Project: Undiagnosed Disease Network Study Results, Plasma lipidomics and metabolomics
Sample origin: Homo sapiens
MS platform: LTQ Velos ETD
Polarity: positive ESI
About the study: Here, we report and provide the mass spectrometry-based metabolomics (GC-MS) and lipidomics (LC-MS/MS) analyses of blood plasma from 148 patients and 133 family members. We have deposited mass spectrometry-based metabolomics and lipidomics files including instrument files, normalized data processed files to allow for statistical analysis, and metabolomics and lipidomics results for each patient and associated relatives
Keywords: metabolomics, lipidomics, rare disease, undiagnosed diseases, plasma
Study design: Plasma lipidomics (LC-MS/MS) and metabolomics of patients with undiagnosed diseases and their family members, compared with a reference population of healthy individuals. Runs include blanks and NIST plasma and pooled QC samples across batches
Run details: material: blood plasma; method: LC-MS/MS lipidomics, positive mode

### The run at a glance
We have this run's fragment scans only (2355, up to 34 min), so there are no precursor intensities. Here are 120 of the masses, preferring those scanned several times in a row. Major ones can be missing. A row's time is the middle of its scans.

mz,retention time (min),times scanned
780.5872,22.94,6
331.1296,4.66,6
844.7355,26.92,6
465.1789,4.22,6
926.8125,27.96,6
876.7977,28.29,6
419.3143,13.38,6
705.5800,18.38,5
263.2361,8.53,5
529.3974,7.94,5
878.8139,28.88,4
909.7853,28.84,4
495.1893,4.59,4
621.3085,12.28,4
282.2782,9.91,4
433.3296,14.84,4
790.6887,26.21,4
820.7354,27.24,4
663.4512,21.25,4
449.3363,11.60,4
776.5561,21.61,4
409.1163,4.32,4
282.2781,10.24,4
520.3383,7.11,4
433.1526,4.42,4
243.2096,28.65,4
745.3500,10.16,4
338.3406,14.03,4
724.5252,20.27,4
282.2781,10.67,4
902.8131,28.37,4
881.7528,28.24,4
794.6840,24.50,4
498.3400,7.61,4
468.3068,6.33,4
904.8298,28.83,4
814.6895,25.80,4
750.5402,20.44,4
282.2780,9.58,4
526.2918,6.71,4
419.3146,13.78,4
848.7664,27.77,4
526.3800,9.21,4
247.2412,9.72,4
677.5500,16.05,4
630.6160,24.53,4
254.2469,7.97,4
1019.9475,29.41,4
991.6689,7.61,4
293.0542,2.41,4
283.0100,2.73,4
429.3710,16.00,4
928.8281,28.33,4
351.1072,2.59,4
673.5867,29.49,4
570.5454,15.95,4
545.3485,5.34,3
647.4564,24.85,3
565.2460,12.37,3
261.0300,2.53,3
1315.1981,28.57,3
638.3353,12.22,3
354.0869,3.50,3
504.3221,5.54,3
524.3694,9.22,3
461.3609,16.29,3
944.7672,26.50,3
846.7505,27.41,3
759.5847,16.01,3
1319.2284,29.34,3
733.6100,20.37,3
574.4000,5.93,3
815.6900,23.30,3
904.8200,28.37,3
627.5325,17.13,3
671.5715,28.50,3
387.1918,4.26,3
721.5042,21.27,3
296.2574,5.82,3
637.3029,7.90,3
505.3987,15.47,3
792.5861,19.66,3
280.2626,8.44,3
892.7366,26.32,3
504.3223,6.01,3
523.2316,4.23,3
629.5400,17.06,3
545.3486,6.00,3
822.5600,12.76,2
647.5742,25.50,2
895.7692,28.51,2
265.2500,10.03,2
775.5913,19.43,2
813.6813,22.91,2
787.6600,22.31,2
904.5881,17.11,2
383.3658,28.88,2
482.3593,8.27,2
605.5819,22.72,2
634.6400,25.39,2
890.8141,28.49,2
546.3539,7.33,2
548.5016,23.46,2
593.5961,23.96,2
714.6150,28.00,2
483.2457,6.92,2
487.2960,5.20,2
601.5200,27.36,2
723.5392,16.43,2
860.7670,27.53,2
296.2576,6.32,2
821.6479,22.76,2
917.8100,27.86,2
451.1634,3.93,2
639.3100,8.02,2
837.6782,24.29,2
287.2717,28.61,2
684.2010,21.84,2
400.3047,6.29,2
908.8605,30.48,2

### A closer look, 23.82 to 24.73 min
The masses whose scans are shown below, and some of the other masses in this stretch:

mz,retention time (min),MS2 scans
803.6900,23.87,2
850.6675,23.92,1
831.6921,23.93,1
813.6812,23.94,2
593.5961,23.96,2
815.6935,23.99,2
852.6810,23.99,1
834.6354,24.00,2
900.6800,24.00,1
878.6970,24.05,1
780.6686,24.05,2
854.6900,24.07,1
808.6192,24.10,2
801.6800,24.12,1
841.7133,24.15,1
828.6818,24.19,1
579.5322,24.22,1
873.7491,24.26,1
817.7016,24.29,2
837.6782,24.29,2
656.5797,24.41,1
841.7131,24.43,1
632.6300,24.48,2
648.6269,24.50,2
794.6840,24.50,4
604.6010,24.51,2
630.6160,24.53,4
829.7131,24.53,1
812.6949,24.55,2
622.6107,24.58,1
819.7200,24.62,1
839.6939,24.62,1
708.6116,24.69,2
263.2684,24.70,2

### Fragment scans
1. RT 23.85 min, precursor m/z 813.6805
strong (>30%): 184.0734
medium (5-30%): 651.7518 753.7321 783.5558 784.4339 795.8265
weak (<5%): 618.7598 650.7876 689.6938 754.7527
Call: [M+H]+ of SM 42:2;O2, C47H93N2O6P (rule-based lipid annotation). Sum composition; the individual chains are not resolved.
Peak formulas, by exact mass:
  184.0734 C5H15NO4P+

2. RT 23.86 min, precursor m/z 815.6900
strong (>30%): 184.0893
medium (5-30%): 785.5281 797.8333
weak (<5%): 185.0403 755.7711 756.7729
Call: Tentative composition C47H94N2O6P+. What was isolated is the M+2 isotope of that ion.

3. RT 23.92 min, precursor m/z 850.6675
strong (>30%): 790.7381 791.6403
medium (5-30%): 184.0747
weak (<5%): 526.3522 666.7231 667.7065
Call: Tentative composition C50H93NO7P+. This scan alone may not settle the call. Some main peaks are unassigned, so the spectrum may be mixed.

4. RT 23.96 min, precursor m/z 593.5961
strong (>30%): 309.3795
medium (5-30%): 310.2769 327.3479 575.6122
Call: Tentative composition C38H77N2O2+. This scan alone may not settle the call. Some main peaks are unassigned, so the spectrum may be mixed.

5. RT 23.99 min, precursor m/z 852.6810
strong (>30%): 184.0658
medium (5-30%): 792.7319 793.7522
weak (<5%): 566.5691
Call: Tentative composition C50H95NO7P+. This scan alone may not settle the call.

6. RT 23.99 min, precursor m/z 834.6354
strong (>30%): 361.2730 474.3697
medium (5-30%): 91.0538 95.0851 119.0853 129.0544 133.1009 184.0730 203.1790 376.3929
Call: The ion is C49H89NO7P+. (p = 0.93). Class: Glycerophospholipids.
Peak formulas, by exact mass:
  91.0538 C7H7+
  95.0851 C7H11+
  119.0853 C9H11+
  129.0544 C6H9O3+
  133.1009 C10H13+
  184.0730 C5H15NO4P+
  203.1790 C15H23+
  361.2730 C23H37O3+
  376.3929 C26H50N+
  474.3697 C26H53NO4P+

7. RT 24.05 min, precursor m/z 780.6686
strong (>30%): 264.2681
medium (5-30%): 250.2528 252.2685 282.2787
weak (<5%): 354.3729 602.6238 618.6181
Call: C47H90NO7+; most likely C47H91NO8 as [M+H-H2O]+. No structure assigned. (p = 0.99).
Peak formulas, by exact mass:
  250.2528 C17H32N+
  252.2685 C17H34N+
  264.2681 C18H34N+
  282.2787 C18H36NO+
  602.6238 C41H80NO+

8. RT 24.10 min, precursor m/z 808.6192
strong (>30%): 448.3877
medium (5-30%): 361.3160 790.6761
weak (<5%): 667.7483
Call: The ion is C47H87NO7P+. This scan alone may not settle the call.

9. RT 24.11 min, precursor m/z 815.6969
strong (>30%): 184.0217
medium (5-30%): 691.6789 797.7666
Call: Tentative composition C47H96N2O6P+. Some main peaks are unassigned, so the spectrum may be mixed.

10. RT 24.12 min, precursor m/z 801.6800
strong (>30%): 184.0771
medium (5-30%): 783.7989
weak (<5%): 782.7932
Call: Tentative composition C46H94N2O6P+. This scan alone may not settle the call.

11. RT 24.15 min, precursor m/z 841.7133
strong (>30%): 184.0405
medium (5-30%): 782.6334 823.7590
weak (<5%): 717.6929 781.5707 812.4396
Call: Tentative composition C49H98N2O6P+. This scan alone may not settle the call.

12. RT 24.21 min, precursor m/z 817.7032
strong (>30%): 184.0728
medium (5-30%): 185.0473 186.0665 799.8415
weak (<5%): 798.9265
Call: Tentatively the lipid SM 42:1;O2 (C47H95N2O6P, [M+H]+). What was isolated is the M+2 isotope of that ion. (p = 0.62)

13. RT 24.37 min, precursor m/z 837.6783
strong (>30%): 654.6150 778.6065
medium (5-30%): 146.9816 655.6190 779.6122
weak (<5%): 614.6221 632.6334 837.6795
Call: Probably SM 42:1;O2, C47H95N2O6P, as [M+Na]+. (p = 0.82).
Peak formulas, by exact mass:
  146.9816 C2H5NaO4P+
  778.6065 C44H86NNaO6P+ loss of C3H9N
  837.6795 C47H95N2NaO6P+ precursor

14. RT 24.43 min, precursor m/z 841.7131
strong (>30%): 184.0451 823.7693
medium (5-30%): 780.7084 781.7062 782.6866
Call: Tentative composition C49H98N2O6P+. This scan alone may not settle the call.

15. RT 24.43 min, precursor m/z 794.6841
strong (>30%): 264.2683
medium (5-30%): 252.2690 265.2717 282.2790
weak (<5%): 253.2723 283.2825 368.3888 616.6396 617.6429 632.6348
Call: C48H92NO7+; most likely C48H93NO8 as [M+H-H2O]+. No structure assigned. (p = 0.99).
Peak formulas, by exact mass:
  264.2683 C18H34N+
  282.2790 C18H36NO+
  616.6396 C42H82NO+

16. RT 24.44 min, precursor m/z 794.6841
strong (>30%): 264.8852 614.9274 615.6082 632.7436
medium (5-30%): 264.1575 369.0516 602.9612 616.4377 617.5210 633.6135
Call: The ion is C48H92NO7+. This scan alone may not settle the call. Some main peaks are unassigned, so the spectrum may be mixed.

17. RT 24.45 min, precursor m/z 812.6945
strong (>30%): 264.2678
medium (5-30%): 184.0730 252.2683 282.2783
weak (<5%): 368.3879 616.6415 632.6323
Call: hexosylceramide; HexCer 18:1;O2/24:0; C48H93NO8; [M+H]+. Double-bond positions are not determined.
Peak formulas, by exact mass:
  252.2683 C17H34N+
  264.2678 C18H34N+
  282.2783 C18H36NO+
  632.6323 C42H82NO2+

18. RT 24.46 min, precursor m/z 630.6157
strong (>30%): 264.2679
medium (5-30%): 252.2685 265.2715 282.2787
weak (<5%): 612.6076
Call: Lipid: Cer 18:1;O2/24:1 (C42H81NO3, [M+H-H2O]+). Double-bond positions are not determined.
Peak formulas, by exact mass:
  252.2685 C17H34N+
  264.2679 C18H34N+
  282.2787 C18H36NO+

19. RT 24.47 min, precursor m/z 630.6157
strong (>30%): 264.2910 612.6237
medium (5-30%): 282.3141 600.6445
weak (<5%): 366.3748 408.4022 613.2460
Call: Tentative composition C42H80NO2+. This scan alone may not settle the call. Some main peaks are unassigned, so the spectrum may be mixed.

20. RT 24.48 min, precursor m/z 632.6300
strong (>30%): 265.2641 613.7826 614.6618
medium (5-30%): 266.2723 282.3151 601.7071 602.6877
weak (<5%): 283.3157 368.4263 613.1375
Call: The ion is C42H82NO2+. This scan alone may not settle the call. Some main peaks are unassigned, so the spectrum may be mixed.

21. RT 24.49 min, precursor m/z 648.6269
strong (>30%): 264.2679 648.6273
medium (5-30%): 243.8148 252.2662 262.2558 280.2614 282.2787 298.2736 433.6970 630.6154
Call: Appears at about the same time as scan 18, and together they fit one molecule, C42H81NO3, as [M+H-H2O]+ there and [M+H]+ here. Fragments are those of a ceramide. Mass fits Cer 18:1;O2/24:1, C42H81NO3, as [M+H]+.
Peak formulas, by exact mass:
  264.2679 C18H34N+
  282.2787 C18H36NO+
  298.2736 C18H36NO2+
  630.6154 C42H80NO2+ loss of H2O
  648.6273 C42H82NO3+ precursor

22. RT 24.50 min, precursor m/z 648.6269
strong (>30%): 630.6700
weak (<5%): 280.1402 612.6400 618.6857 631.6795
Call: Elutes with scan 18, and together they fit one molecule, C42H81NO3, as [M+H-H2O]+ there and [M+H]+ here. That would make the ion C42H82NO3+.

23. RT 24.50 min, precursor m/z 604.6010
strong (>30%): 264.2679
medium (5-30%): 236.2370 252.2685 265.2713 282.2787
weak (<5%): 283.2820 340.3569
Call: Lipid: Cer 18:1;O2/22:0 (C40H79NO3, [M+H-H2O]+).
Peak formulas, by exact mass:
  236.2370 C16H30N+
  252.2685 C17H34N+
  264.2679 C18H34N+
  282.2787 C18H36NO+

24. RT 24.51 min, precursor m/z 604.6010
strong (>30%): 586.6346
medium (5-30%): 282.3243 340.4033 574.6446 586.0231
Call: The ion is C40H78NO2+. This scan alone may not settle the call. Some main peaks are unassigned, so the spectrum may be mixed.

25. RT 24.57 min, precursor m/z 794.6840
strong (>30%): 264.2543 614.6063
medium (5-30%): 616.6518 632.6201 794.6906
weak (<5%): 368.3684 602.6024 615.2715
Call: C48H92NO7+; most likely C48H93NO8 as [M+H-H2O]+. No structure assigned. This scan alone may not settle the call. (p = 0.92).
Peak formulas, by exact mass:
  614.6063 C38H80NO4+
  794.6906 C48H92NO7+ precursor

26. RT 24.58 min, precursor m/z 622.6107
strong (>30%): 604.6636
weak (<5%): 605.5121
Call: Tentative composition C40H80NO3+. Some main peaks are unassigned, so the spectrum may be mixed.

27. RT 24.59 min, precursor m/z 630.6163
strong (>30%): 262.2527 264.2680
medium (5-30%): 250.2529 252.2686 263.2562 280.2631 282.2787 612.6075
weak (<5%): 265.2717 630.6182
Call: Lipid: Cer 42:2;O2 (C42H81NO3, [M+H-H2O]+).
Peak formulas, by exact mass:
  250.2529 C17H32N+
  252.2686 C17H34N+
  262.2527 C18H32N+
  264.2680 C18H34N+
  280.2631 C18H34NO+
  282.2787 C18H36NO+
  612.6075 C42H78NO+ loss of H2O
  630.6182 C42H80NO2+ precursor

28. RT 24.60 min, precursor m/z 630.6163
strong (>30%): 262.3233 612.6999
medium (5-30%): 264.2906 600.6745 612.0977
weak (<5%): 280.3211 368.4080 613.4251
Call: The ion is C42H80NO2+. This scan alone may not settle the call. Some main peaks are unassigned, so the spectrum may be mixed.

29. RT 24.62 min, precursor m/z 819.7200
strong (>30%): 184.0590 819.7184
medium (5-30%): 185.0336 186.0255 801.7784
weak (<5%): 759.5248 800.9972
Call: Tentative composition C47H98N2O6P+. What was isolated is the M+2 isotope of that ion.

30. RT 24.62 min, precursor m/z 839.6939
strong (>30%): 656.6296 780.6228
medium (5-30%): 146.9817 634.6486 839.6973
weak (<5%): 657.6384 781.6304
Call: C47H97N2NaO6P+; most likely C47H97N2O6P as [M+Na]+. No structure assigned. (p = 0.76).
Peak formulas, by exact mass:
  146.9817 C2H5NaO4P+
  634.6486 C42H84NO2+
  780.6228 C44H88NNaO6P+ loss of C3H9N
  839.6973 C47H97N2NaO6P+ precursor

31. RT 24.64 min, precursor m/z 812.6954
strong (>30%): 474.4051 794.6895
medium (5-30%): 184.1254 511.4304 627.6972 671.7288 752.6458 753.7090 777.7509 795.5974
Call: Tentative composition C48H94NO8+.

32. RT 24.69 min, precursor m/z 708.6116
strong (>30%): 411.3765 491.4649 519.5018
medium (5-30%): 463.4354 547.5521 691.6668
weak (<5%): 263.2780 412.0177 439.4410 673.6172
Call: The ion is C43H82NO6+. This scan alone may not settle the call.

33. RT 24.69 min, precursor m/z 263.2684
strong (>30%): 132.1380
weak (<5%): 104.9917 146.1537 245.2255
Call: Tentative composition C14H35N2O2+. (p = 0.74).
Peak formulas, by exact mass:
  132.1380 C7H18NO+

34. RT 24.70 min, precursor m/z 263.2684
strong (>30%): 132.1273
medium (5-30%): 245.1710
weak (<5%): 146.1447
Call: Tentative composition C14H35N2O2+. This scan alone may not settle the call. Some main peaks are unassigned, so the spectrum may be mixed.

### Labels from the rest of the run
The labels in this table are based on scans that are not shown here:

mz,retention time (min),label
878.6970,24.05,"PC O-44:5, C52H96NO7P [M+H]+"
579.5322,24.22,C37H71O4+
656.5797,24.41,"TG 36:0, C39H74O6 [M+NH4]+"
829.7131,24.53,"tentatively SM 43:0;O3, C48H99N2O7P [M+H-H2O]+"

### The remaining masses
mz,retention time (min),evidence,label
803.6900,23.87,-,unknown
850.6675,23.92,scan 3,tentatively C50H93NO7P+ (the spectrum may be mixed)
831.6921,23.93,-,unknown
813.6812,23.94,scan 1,"SM 42:2;O2, C47H93N2O6P [M+H]+"
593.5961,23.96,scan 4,tentatively C38H77N2O2+ (the spectrum may be mixed)
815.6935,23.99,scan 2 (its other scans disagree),perhaps an isotope peak of C47H94N2O6P+
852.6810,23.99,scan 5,tentatively C50H95NO7P+
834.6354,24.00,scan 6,C49H89NO7P+
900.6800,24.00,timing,probably [M+Na]+ of the molecule that gives 878.6970 (PC O-44:5)
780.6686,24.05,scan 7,probably C47H91NO8 [M+H-H2O]+
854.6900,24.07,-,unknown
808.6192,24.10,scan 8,probably C47H87NO7P+
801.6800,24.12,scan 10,tentatively C46H94N2O6P+
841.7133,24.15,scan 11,tentatively C49H98N2O6P+
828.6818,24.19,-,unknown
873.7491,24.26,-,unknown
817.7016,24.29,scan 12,perhaps an isotope peak of C47H96N2O6P+
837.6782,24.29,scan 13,"likely SM 42:1;O2, C47H95N2O6P [M+Na]+"
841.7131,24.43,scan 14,tentatively C49H98N2O6P+
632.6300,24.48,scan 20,probably C42H82NO2+ (the spectrum may be mixed)
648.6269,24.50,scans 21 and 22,"Cer 18:1;O2/24:1, C42H81NO3 [M+H]+"
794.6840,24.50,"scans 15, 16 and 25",probably C48H93NO8 [M+H-H2O]+
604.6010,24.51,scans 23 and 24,"Cer 18:1;O2/22:0, C40H79NO3 [M+H-H2O]+"
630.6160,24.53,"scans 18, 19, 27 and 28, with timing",probably [M+H-H2O]+ of the molecule that gives 648.6269 (Cer 18:1;O2/24:1)
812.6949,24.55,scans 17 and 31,"HexCer 18:1;O2/24:0, C48H93NO8 [M+H]+"
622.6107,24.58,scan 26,tentatively C40H80NO3+ (the spectrum may be mixed)
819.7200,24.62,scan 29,perhaps an isotope peak of C47H98N2O6P+
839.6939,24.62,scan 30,probably C47H97N2O6P [M+Na]+
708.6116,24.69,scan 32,probably C43H82NO6+
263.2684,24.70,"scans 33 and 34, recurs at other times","tentatively C14H35N2O2+ (perhaps background, or a peak's tail)"

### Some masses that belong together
- At 24.05 min, 2 masses probably come from one molecule, PC O-44:5 (C52H96NO7P): 878.6970 [M+H]+ and 900.6800 [M+Na]+.
- At 24.50 min, 2 masses probably come from one molecule, Cer 18:1;O2/24:1 (C42H81NO3): 648.6269 [M+H]+ and 630.6160 [M+H-H2O]+.